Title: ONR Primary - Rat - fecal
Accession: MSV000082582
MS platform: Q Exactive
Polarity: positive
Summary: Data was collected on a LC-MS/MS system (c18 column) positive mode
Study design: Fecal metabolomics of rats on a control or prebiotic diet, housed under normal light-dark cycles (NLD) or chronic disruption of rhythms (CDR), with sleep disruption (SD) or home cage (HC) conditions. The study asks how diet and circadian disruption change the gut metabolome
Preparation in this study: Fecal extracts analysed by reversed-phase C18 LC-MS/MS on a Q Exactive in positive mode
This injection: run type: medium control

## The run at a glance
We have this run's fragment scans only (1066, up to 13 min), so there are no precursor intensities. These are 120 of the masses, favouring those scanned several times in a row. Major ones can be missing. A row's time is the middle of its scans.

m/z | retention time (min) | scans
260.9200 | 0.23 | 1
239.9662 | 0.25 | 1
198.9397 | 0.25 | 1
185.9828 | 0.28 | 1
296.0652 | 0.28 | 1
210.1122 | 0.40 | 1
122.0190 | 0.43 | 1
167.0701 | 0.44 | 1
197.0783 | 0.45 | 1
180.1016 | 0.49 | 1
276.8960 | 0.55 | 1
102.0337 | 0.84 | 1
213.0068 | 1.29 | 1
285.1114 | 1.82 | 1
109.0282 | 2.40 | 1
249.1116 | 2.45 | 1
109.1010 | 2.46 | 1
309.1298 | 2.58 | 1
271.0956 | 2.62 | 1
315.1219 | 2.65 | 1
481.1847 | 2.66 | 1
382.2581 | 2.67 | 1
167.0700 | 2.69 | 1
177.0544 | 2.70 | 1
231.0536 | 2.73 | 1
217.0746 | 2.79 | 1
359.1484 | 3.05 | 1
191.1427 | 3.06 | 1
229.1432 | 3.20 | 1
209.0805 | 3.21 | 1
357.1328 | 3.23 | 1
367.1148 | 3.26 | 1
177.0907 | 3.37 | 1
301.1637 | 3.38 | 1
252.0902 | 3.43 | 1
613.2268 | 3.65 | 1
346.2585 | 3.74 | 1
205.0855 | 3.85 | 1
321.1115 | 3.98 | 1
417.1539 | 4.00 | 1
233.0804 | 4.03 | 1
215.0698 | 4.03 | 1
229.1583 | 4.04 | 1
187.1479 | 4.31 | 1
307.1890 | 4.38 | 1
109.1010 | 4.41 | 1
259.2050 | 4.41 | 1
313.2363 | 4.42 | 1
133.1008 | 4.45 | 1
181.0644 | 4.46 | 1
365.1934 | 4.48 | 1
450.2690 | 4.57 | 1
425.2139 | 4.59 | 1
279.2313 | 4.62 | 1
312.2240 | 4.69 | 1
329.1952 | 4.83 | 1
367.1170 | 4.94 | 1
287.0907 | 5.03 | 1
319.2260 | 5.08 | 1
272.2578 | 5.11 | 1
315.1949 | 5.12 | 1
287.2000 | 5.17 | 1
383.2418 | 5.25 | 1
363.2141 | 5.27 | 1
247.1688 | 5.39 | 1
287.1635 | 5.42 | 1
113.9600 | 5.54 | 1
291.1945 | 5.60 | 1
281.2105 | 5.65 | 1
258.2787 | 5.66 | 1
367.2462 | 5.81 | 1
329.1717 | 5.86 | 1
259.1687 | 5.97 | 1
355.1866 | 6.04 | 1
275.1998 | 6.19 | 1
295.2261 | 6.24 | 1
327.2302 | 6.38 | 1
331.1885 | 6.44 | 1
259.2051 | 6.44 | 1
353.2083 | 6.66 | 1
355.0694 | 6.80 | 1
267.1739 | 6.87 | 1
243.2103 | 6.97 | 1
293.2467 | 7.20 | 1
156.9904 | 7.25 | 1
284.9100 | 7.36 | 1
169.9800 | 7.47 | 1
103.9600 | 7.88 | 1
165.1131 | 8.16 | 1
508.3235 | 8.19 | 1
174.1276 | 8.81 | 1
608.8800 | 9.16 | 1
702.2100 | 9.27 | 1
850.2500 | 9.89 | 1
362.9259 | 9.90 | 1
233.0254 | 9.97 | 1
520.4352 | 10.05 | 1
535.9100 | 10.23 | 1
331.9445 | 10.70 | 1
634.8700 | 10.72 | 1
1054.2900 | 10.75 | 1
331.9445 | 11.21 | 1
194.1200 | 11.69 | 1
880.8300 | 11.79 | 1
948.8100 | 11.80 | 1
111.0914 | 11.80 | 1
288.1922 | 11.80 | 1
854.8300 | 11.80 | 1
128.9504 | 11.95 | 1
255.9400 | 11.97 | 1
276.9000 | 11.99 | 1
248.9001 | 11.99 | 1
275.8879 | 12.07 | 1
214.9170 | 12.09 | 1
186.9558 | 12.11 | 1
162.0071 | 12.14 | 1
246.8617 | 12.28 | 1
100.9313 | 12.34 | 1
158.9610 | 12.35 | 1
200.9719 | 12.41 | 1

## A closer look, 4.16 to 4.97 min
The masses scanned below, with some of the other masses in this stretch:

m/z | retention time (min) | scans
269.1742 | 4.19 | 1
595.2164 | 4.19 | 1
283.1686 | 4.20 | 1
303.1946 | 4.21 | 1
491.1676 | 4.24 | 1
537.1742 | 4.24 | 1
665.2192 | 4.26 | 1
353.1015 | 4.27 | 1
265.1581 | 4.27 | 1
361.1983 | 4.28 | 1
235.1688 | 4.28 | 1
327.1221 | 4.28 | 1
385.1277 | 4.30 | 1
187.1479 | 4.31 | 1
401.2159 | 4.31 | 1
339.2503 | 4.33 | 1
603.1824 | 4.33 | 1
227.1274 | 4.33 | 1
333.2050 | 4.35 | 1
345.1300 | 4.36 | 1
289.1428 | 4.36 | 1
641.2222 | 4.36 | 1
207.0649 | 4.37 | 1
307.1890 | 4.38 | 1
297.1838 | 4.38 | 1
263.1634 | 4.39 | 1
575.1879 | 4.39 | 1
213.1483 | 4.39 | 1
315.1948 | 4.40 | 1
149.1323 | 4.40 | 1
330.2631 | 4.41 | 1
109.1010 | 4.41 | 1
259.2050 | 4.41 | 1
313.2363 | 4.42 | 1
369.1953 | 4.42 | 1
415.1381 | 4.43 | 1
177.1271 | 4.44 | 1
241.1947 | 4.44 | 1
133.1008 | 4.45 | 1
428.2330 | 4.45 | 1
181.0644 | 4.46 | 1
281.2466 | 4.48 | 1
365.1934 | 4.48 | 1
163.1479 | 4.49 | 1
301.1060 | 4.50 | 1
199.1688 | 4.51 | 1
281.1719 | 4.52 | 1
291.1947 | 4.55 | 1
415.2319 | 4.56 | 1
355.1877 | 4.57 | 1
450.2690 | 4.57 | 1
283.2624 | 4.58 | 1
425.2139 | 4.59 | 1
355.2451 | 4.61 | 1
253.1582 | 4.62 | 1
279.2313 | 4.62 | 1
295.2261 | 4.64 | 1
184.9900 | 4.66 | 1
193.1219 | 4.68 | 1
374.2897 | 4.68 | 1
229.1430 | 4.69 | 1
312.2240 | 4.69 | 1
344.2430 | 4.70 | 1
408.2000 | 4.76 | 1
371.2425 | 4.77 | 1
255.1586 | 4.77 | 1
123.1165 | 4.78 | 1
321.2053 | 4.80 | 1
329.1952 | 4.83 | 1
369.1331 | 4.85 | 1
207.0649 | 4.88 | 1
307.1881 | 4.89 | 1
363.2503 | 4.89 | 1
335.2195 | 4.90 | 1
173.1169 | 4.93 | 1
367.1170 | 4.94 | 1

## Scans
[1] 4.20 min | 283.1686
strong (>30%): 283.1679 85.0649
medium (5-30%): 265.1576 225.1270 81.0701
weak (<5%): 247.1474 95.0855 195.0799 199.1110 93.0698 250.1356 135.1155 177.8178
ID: Composition C19H23O2+; not identified further. (p = 0.99).
Annotated peaks:
  283.1679: precursor
  247.1474: C19H19+ loss of 2 H2O
  225.1270: C16H17O+ loss of C3H6O
  85.0649: C5H9O+ loss of C14H14O
  81.0701: C6H9+

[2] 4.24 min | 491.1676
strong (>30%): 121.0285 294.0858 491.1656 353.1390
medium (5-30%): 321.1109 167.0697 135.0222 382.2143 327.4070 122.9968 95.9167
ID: Likely formula C26H28O8 ([M+Na]+, ion C26H28NaO8+). (p = 0.81).
Chance of each structure for C26H28O8 [M+Na]+:
  COc1cc(C(O)C(CO)Oc2c(OC)cc3c(c2OC)-c2ccc(O)cc2CC3)ccc1O (in silico) 0.12
  none of these 0.88
Annotated peaks:
  491.1656: precursor
  353.1390: C21H21O5+ loss of C5H7NaO3
  294.0858: C16H15NaO4+•
  167.0697: C9H11O3+
  121.0285: C7H5O2+

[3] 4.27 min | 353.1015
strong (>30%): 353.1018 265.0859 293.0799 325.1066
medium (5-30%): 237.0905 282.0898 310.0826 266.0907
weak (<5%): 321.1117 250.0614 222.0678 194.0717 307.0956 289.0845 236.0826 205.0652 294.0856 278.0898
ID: Likely formula C20H16O6 ([M+H]+, ion C20H17O6+). (p = 0.73).
Annotated peaks:
  353.1018: precursor
  325.1066: C19H17O5+ loss of CO
  310.0826: C18H14O5+•
  307.0956: C19H15O4+ loss of CH2O2
  293.0799: C18H13O4+ loss of C2H4O2
  265.0859: C17H13O3+ loss of C3H4O3
  250.0614: C16H10O3+•
  237.0905: C16H13O2+ loss of C4H4O4
  222.0678: C15H10O2+•
  205.0652: C15H9O+ loss of C5H8O5

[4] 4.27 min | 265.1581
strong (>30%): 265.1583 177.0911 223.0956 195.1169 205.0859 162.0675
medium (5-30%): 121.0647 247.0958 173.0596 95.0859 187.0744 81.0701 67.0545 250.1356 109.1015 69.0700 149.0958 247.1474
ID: Best ion formula, uncertain: C19H21O+. This scan alone may not settle the call.

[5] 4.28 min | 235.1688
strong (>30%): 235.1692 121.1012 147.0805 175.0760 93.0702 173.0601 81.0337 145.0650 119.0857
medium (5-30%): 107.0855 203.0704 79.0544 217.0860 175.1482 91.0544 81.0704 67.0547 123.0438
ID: Composition C15H23O2+; not identified further. (p = 0.99).
Annotated peaks:
  235.1692: precursor
  175.1482: C13H19+ loss of C2H4O2
  147.0805: C10H11O+ loss of C5H12O
  123.0438: C7H7O2+ loss of C8H16
  121.1012: C9H13+ loss of C6H10O2
  119.0857: C9H11+ loss of C6H12O2
  107.0855: C8H11+ loss of C7H12O2
  93.0702: C7H9+ loss of C8H14O2
  91.0544: C7H7+ loss of C8H16O2
  81.0704: C6H9+ loss of C9H14O2
  81.0337: C5H5O+ loss of C10H18O
  79.0544: C6H7+ loss of C9H16O2
  67.0547: C5H7+ loss of C10H16O2

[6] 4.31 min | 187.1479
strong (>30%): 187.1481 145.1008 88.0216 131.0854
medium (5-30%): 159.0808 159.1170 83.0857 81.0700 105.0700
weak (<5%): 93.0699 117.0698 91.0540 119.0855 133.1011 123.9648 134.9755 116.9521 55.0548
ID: Composition C14H19+; not identified further. (p = 1.00).
Annotated peaks:
  187.1481: precursor
  159.1170: C12H15+ loss of C2H4
  145.1008: C11H13+ loss of C3H6
  133.1011: C10H13+ loss of C4H6
  131.0854: C10H11+ loss of C4H8
  119.0855: C9H11+ loss of C5H8
  117.0698: C9H9+ loss of C5H10
  105.0700: C8H9+ loss of C6H10
  93.0699: C7H9+ loss of C7H10
  91.0540: C7H7+ loss of C7H12
  83.0857: C6H11+ loss of C8H8
  81.0700: C6H9+ loss of C8H10
  55.0548: C4H7+ loss of C10H12

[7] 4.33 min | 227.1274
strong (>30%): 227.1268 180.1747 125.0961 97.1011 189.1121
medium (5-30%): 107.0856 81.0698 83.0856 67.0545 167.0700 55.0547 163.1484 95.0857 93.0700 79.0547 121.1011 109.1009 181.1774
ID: Composition C12H19O4+; not identified further. (p = 0.99).
Annotated peaks:
  227.1268: precursor
  189.1121: C9H17O4+ loss of C3H2
  167.0700: C9H11O3+ loss of C3H8O
  125.0961: C8H13O+ loss of C4H6O3
  121.1011: C9H13+ loss of C3H6O4
  109.1009: C8H13+ loss of C4H6O4
  107.0856: C8H11+ loss of C4H8O4
  97.1011: C7H13+ loss of C5H6O4
  95.0857: C7H11+ loss of C5H8O4
  93.0700: C7H9+ loss of C5H10O4
  83.0856: C6H11+ loss of C6H8O4
  81.0698: C6H9+ loss of C6H10O4
  79.0547: C6H7+ loss of C6H12O4
  67.0545: C5H7+ loss of C7H12O4
  55.0547: C4H7+ loss of C8H12O4

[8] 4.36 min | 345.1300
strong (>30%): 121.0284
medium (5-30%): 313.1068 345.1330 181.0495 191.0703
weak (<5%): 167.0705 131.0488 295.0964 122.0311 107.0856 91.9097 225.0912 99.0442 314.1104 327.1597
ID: Candidate ion formulas, none certain: C12H26O9P+, score 0.59; C17H22NaO6+, score 0.24. If right, neutral C12H25O9P, [M+H]+. Under C12H26O9P+: fragment formulas: 191.0703 C11H11O3+, 181.0495 C9H9O4+, 167.0705 C9H11O3+, 121.0284 C7H5O2+. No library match.

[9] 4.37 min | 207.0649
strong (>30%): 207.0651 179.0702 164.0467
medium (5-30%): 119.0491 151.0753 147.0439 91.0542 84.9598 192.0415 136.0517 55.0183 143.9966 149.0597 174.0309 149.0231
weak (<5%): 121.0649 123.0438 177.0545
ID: Composition C11H11O4+; not identified further. (p = 1.00).
Annotated peaks:
  207.0651: precursor
  192.0415: C10H8O4+•
  179.0702: C10H11O3+ loss of CO
  177.0545: C10H9O3+ loss of CH2O
  174.0309: C10H6O3+•
  164.0467: C9H8O3+•
  151.0753: C9H11O2+ loss of C2O2
  149.0597: C9H9O2+ loss of C2H2O2
  149.0231: C8H5O3+ loss of C3H6O
  147.0439: C9H7O2+ loss of C2H4O2
  136.0517: C8H8O2+•
  123.0438: C7H7O2+ loss of C4H4O2
  121.0649: C8H9O+ loss of C3H2O3
  119.0491: C8H7O+ loss of C3H4O3
  91.0542: C7H7+ loss of C4H4O4
  55.0183: C3H3O+ loss of C8H8O3

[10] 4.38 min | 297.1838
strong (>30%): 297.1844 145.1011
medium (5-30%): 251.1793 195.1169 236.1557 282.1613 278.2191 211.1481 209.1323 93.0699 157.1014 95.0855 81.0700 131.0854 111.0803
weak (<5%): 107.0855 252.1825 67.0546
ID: Composition C20H25O2+; not identified further. (p = 1.00). Likely class: Prenol lipids.
Annotated peaks:
  297.1844: precursor
  282.1613: C19H22O2+•
  251.1793: C19H23+ loss of CH2O2
  236.1557: C18H20+•
  211.1481: C16H19+ loss of C4H6O2
  209.1323: C16H17+ loss of C4H8O2
  195.1169: C15H15+ loss of C5H10O2
  157.1014: C12H13+ loss of C8H12O2
  145.1011: C11H13+ loss of C9H12O2
  131.0854: C10H11+ loss of C10H14O2
  111.0803: C7H11O+ loss of C13H14O
  107.0855: C8H11+ loss of C12H14O2
  95.0855: C7H11+
  93.0699: C7H9+
  81.0700: C6H9+
  67.0546: C5H7+

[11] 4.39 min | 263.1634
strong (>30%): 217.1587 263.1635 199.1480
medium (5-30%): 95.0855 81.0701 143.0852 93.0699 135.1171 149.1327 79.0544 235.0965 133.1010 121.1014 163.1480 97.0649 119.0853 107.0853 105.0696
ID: Composition C16H23O3+; not identified further. (p = 1.00).
Annotated peaks:
  263.1635: precursor
  217.1587: C15H21O+ loss of CH2O2
  199.1480: C15H19+ loss of CH2O2 + H2O
  163.1480: C12H19+ loss of C4H4O3
  149.1327: C11H17+ loss of C5H6O3
  143.0852: C11H11+ loss of C5H12O3
  135.1171: C10H15+ loss of C6H8O3
  133.1010: C10H13+ loss of C6H10O3
  121.1014: C9H13+ loss of C7H10O3
  119.0853: C9H11+ loss of C7H12O3
  107.0853: C8H11+ loss of C8H12O3
  105.0696: C8H9+ loss of C8H14O3
  97.0649: C6H9O+ loss of C10H14O2
  95.0855: C7H11+ loss of C9H12O3
  93.0699: C7H9+ loss of C9H14O3
  81.0701: C6H9+ loss of C10H14O3
  79.0544: C6H7+ loss of C10H16O3

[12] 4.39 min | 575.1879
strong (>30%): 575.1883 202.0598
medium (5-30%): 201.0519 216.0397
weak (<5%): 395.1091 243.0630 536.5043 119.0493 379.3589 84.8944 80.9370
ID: Best ion formula, uncertain: C30H32NaO10+. (p = 0.67).
Annotated peaks:
  575.1883: precursor
  395.1091: C20H20NaO7+ loss of C10H12O3
  243.0630: C12H12NaO4+
  216.0397: C10H9NaO4+•
  202.0598: C10H11NaO3+•
  201.0519: C10H10NaO3+

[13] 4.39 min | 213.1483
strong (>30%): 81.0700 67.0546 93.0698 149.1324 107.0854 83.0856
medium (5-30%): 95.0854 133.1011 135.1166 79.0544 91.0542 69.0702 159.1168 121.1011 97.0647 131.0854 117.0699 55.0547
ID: Composition C12H21O3+; not identified further. (p = 1.00).
Chance of each structure for C12H22O4 [M+H-H2O]+:
  Dodecanedioic acid, O=C(O)CCCCCCCCCCC(=O)O 0.13
  none of these 0.87
Annotated peaks:
  159.1168: C12H15+ loss of 3 H2O
  149.1324: C11H17+ loss of CH2O2 + H2O
  135.1166: C10H15+ loss of C2H6O3
  133.1011: C10H13+
  131.0854: C10H11+
  121.1011: C9H13+ loss of C3H8O3
  117.0699: C9H9+
  107.0854: C8H11+ loss of C4H10O3
  97.0647: C6H9O+ loss of C6H12O2
  95.0854: C7H11+ loss of C5H10O3
  93.0698: C7H9+ loss of C5H12O3
  91.0542: C7H7+
  83.0856: C6H11+ loss of C6H10O3
  81.0700: C6H9+ loss of C6H12O3
  79.0544: C6H7+ loss of C6H14O3
  69.0702: C5H9+ loss of C7H12O3
  67.0546: C5H7+ loss of C7H14O3
  55.0547: C4H7+ loss of C8H14O3

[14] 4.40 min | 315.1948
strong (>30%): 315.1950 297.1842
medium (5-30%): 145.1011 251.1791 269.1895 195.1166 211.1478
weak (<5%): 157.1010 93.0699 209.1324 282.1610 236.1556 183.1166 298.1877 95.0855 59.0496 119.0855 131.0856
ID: Composition C20H27O3+; not identified further. (p = 1.00). Likely class: Prenol lipids.
Annotated peaks:
  315.1950: precursor
  297.1842: C20H25O2+ loss of H2O
  282.1610: C19H22O2+•
  269.1895: C19H25O+ loss of CH2O2
  251.1791: C19H23+ loss of CH2O2 + H2O
  211.1478: C16H19+ loss of C4H8O3
  209.1324: C16H17+ loss of C4H10O3
  195.1166: C15H15+ loss of C5H12O3
  183.1166: C14H15+ loss of C6H12O3
  157.1010: C12H13+ loss of C8H14O3
  145.1011: C11H13+ loss of C9H14O3
  131.0856: C10H11+ loss of C10H16O3
  119.0855: C9H11+ loss of C11H16O3
  95.0855: C7H11+
  93.0699: C7H9+
  59.0496: C3H7O+

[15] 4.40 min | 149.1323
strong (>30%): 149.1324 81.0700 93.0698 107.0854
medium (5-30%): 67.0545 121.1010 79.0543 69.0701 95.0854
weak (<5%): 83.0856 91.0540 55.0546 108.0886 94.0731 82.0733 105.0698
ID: Composition C11H17+; not identified further. (p = 1.00).
Annotated peaks:
  149.1324: precursor
  121.1010: C9H13+ loss of C2H4
  107.0854: C8H11+ loss of C3H6
  95.0854: C7H11+ loss of C4H6
  93.0698: C7H9+ loss of C4H8
  91.0540: C7H7+ loss of C4H10
  83.0856: C6H11+ loss of C5H6
  81.0700: C6H9+ loss of C5H8
  79.0543: C6H7+ loss of C5H10
  69.0701: C5H9+ loss of C6H8
  67.0545: C5H7+ loss of C6H10
  55.0546: C4H7+ loss of C7H10

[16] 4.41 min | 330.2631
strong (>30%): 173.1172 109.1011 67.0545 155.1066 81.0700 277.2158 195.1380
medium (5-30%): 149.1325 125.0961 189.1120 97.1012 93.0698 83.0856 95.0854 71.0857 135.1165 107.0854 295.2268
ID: Composition C18H36NO4+; not identified further. (p = 1.00).
Annotated peaks:
  295.2268: C18H31O3+ loss of H2O + NH3
  277.2158: C18H29O2+ loss of 2 H2O + NH3
  189.1120: C9H17O4+ loss of C9H19N
  173.1172: C9H17O3+ loss of C9H19NO
  155.1066: C9H15O2+ loss of C9H21NO2
  149.1325: C11H17+
  135.1165: C10H15+
  125.0961: C8H13O+
  109.1011: C8H13+
  107.0854: C8H11+
  97.1012: C7H13+
  95.0854: C7H11+
  93.0698: C7H9+
  83.0856: C6H11+
  81.0700: C6H9+
  71.0857: C5H11+
  67.0545: C5H7+

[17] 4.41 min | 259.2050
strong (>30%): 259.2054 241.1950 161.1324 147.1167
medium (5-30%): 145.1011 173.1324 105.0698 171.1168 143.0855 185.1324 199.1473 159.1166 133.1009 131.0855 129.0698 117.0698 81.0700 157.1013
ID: Composition C18H27O+; not identified further. (p = 1.00). Likely class: Fatty Acyls.
Annotated peaks:
  259.2054: precursor
  241.1950: C18H25+ loss of H2O
  199.1473: C15H19+ loss of C3H8O
  185.1324: C14H17+ loss of C4H10O
  173.1324: C13H17+ loss of C5H10O
  171.1168: C13H15+ loss of C5H12O
  161.1324: C12H17+ loss of C6H10O
  159.1166: C12H15+ loss of C6H12O
  157.1013: C12H13+ loss of C6H14O
  147.1167: C11H15+ loss of C7H12O
  145.1011: C11H13+ loss of C7H14O
  143.0855: C11H11+ loss of C7H16O
  133.1009: C10H13+ loss of C8H14O
  131.0855: C10H11+ loss of C8H16O
  129.0698: C10H9+ loss of C8H18O
  117.0698: C9H9+ loss of C9H18O
  105.0698: C8H9+ loss of C10H18O
  81.0700: C6H9+ loss of C12H18O

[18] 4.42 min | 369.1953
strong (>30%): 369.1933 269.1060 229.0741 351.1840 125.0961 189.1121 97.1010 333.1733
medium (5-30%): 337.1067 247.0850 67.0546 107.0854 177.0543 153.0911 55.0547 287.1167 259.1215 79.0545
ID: Low-mass fragments fit 153.0911 C9H13O2+, 125.0961 C8H13O+, 107.0854 C8H11+, 97.1010 C7H13+, 79.0545 C6H7+, 67.0546 C5H7+. No formula scored well. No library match.

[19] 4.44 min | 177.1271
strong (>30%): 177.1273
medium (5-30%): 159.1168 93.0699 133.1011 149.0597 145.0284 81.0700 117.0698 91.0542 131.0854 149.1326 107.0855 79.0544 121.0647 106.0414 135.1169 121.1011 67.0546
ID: Composition C12H17O+; not identified further. (p = 1.00).
Annotated peaks:
  177.1273: precursor
  159.1168: C12H15+ loss of H2O
  149.1326: C11H17+ loss of CO
  135.1169: C10H15+ loss of C2H2O
  133.1011: C10H13+ loss of C2H4O
  131.0854: C10H11+ loss of C2H6O
  121.1011: C9H13+ loss of C3H4O
  121.0647: C8H9O+ loss of C4H8
  117.0698: C9H9+ loss of C3H8O
  107.0855: C8H11+ loss of C4H6O
  106.0414: C7H6O+•
  93.0699: C7H9+ loss of C5H8O
  91.0542: C7H7+ loss of C5H10O
  81.0700: C6H9+ loss of C6H8O
  79.0544: C6H7+ loss of C6H10O
  67.0546: C5H7+ loss of C7H10O

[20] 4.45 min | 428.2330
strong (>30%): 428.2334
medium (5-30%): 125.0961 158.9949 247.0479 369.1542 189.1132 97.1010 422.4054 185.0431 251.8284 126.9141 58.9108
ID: Best ion formula, uncertain: C20H36NaO8+. The selected precursor is its M+1 isotope peak.

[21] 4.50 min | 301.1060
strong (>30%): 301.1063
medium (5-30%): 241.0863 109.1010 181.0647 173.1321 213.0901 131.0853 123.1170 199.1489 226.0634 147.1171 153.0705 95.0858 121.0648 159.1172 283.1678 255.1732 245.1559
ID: Best ion formula, uncertain: C17H17O5+.

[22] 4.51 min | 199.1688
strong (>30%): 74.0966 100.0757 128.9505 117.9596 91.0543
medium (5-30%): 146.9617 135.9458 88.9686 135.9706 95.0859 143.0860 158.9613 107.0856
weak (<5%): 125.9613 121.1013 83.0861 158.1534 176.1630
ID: Likely formula C12H22O2 ([M+H]+, ion C12H23O2+). Much of the strong signal is not assigned to this ion.

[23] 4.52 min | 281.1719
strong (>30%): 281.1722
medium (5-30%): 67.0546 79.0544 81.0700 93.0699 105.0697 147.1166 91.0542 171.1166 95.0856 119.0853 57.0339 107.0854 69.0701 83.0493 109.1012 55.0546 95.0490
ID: Best ion formula, uncertain: C14H26NaO4+. The call may need more than this one scan. (p = 0.53).
Annotated peaks:
  281.1722: precursor
  171.1166: C13H15+
  147.1166: C11H15+
  119.0853: C9H11+
  109.1012: C8H13+ loss of C6H13NaO4
  107.0854: C8H11+
  105.0697: C8H9+
  95.0856: C7H11+ loss of C7H15NaO4
  95.0490: C6H7O+
  93.0699: C7H9+
  91.0542: C7H7+
  83.0493: C5H7O+ loss of C9H19NaO3
  81.0700: C6H9+
  79.0544: C6H7+
  69.0701: C5H9+
  67.0546: C5H7+
  57.0339: C3H5O+
  55.0546: C4H7+

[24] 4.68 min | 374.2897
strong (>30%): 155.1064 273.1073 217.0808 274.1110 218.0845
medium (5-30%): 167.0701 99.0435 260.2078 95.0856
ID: Best ion formula, uncertain: C20H40NO5+.

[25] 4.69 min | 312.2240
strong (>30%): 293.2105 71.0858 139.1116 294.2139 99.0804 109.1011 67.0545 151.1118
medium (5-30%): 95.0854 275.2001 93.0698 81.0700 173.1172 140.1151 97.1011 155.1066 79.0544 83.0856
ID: Best ion formula, uncertain: C18H31O4+. The selected precursor is its M+1 isotope peak. (p = 0.73)

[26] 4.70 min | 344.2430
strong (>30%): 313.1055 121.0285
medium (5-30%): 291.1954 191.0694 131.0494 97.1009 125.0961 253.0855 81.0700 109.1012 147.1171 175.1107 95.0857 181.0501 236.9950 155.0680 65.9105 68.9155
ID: Low-mass fragments fit 125.0961 C8H13O+, 109.1012 C8H13+, 97.1009 C7H13+, 95.0857 C7H11+, 81.0700 C6H9+. No formula scored well. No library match.

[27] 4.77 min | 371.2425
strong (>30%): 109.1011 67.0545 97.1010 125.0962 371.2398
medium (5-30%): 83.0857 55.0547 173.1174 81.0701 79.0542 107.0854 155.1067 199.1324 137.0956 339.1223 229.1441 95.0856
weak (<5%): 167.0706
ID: Likely formula C20H34O6 ([M+H]+, ion C20H35O6+). (p = 0.79).
Annotated peaks:
  371.2398: precursor
  229.1441: C12H21O4+ loss of C8H14O2
  199.1324: C11H19O3+ loss of C9H16O3
  173.1174: C9H17O3+ loss of C11H18O3
  167.0706: C9H11O3+
  155.1067: C9H15O2+
  137.0956: C9H13O+
  125.0962: C8H13O+
  109.1011: C8H13+
  107.0854: C8H11+
  97.1010: C7H13+
  95.0856: C7H11+
  83.0857: C6H11+
  81.0701: C6H9+
  79.0542: C6H7+
  67.0545: C5H7+
  55.0547: C4H7+

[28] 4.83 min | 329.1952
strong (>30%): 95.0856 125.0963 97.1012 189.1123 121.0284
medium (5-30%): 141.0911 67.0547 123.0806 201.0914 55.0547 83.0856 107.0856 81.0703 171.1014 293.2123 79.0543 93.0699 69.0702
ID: Likely formula C17H28O6 ([M+H]+, ion C17H29O6+). (p = 0.79).
Annotated peaks:
  189.1123: C9H17O4+ loss of C8H12O2
  171.1014: C9H15O3+ loss of C8H14O3
  141.0911: C8H13O2+ loss of C9H16O4
  125.0963: C8H13O+
  123.0806: C8H11O+
  121.0284: C7H5O2+
  107.0856: C8H11+
  97.1012: C7H13+
  95.0856: C7H11+
  93.0699: C7H9+
  83.0856: C6H11+
  81.0703: C6H9+
  79.0543: C6H7+
  69.0702: C5H9+
  67.0547: C5H7+
  55.0547: C4H7+

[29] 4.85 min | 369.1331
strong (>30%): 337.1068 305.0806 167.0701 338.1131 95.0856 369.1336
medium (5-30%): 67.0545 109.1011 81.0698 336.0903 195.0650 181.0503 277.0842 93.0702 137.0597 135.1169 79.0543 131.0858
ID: Best ion formula, uncertain: C21H21O6+. This scan alone may not settle the call. (p = 0.57).
Annotated peaks:
  369.1336: precursor
  337.1068: C20H17O5+ loss of CH4O
  305.0806: C19H13O4+
  195.0650: C10H11O4+ loss of C11H10O2
  181.0503: C9H9O4+ loss of C12H12O2
  167.0701: C9H11O3+
  137.0597: C8H9O2+
  135.1169: C10H15+
  131.0858: C10H11+
  109.1011: C8H13+
  95.0856: C7H11+
  93.0702: C7H9+
  81.0698: C6H9+
  79.0543: C6H7+
  67.0545: C5H7+

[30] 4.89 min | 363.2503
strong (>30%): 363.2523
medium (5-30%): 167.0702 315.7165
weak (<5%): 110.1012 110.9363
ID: Best ion formula, uncertain: C20H36NaO4+. May be an in-source fragment.

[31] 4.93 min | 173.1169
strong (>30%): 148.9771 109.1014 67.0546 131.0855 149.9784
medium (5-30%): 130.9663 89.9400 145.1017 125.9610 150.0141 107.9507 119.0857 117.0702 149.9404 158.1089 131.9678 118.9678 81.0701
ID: Likely formula C9H16O3 ([M+H]+, ion C9H17O3+). Much of the strong signal is not assigned to this ion.

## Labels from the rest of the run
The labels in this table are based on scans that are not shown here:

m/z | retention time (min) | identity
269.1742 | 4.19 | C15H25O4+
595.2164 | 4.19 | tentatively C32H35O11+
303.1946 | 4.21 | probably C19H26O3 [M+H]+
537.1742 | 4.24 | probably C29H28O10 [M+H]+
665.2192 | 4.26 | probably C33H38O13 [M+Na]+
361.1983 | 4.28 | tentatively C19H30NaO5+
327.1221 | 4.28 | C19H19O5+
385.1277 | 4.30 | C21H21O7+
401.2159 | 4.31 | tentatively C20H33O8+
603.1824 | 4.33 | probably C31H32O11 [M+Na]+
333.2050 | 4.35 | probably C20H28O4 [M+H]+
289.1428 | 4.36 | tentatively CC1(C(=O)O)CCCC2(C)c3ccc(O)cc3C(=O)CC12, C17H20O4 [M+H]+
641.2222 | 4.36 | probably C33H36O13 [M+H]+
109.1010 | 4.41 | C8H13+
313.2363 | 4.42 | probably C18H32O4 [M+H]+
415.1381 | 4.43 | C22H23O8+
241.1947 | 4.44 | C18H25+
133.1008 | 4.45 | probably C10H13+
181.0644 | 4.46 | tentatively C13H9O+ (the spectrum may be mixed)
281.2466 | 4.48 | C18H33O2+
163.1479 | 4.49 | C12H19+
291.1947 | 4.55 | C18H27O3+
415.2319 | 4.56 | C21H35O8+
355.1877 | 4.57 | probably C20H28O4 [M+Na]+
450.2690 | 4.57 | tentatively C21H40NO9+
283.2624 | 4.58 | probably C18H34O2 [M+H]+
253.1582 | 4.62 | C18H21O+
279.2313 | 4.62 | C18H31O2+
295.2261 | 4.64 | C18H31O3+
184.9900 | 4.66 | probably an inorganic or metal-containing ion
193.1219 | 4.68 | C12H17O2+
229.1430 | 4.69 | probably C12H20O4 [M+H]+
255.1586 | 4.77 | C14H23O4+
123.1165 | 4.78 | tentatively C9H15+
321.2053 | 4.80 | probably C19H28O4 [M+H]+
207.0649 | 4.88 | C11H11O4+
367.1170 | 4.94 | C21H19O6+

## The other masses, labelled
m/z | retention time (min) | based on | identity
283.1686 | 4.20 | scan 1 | C19H23O2+
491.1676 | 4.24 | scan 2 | probably C26H28O8 [M+Na]+
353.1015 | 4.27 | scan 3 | probably C20H16O6 [M+H]+
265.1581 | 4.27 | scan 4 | tentatively C19H21O+
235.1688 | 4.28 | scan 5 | C15H23O2+
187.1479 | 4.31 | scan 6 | C14H19+
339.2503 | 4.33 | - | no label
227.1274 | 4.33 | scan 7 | C12H19O4+
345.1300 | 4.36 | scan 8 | no label
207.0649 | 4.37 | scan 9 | C11H11O4+
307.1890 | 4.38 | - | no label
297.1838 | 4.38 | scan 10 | C20H25O2+
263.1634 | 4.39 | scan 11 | C16H23O3+
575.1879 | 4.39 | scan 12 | tentatively C30H32NaO10+
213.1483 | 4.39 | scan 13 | C12H21O3+
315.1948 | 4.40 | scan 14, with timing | probably [M+H-H2O]+ of the molecule that gives 333.2050 (C20H28O4)
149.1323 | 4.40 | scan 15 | C11H17+
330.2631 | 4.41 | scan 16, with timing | probably [M+NH4]+ of the molecule that gives 313.2363 (C18H32O4)
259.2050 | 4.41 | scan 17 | C18H27O+
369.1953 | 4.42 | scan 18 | no label
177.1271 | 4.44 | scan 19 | C12H17O+
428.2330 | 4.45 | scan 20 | perhaps an isotope peak of C20H36NaO8+
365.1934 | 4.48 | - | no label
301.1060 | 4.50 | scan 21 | tentatively C17H17O5+
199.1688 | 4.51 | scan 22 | probably C12H22O2 [M+H]+ (the spectrum may be mixed)
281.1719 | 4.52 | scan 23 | tentatively C14H26NaO4+
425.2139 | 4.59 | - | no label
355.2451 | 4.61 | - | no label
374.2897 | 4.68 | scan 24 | tentatively C20H40NO5+
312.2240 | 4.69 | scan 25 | perhaps an isotope peak of C18H31O4+
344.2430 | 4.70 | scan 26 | no label
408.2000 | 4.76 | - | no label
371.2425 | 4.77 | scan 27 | probably C20H34O6 [M+H]+
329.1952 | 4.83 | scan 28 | probably C17H28O6 [M+H]+
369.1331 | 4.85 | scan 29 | tentatively C21H21O6+
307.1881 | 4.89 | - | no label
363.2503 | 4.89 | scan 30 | tentatively C20H36NaO4+
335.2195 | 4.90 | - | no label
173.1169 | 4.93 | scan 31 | probably C9H16O3 [M+H]+ (the spectrum may be mixed)

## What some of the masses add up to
- At 4.35 min, 2 masses probably come from one molecule, C20H28O4: 333.2050 [M+H]+ and 315.1948 [M+H-H2O]+.
- At 4.42 min, 2 masses probably come from one molecule, C18H32O4: 313.2363 [M+H]+ and 330.2631 [M+NH4]+.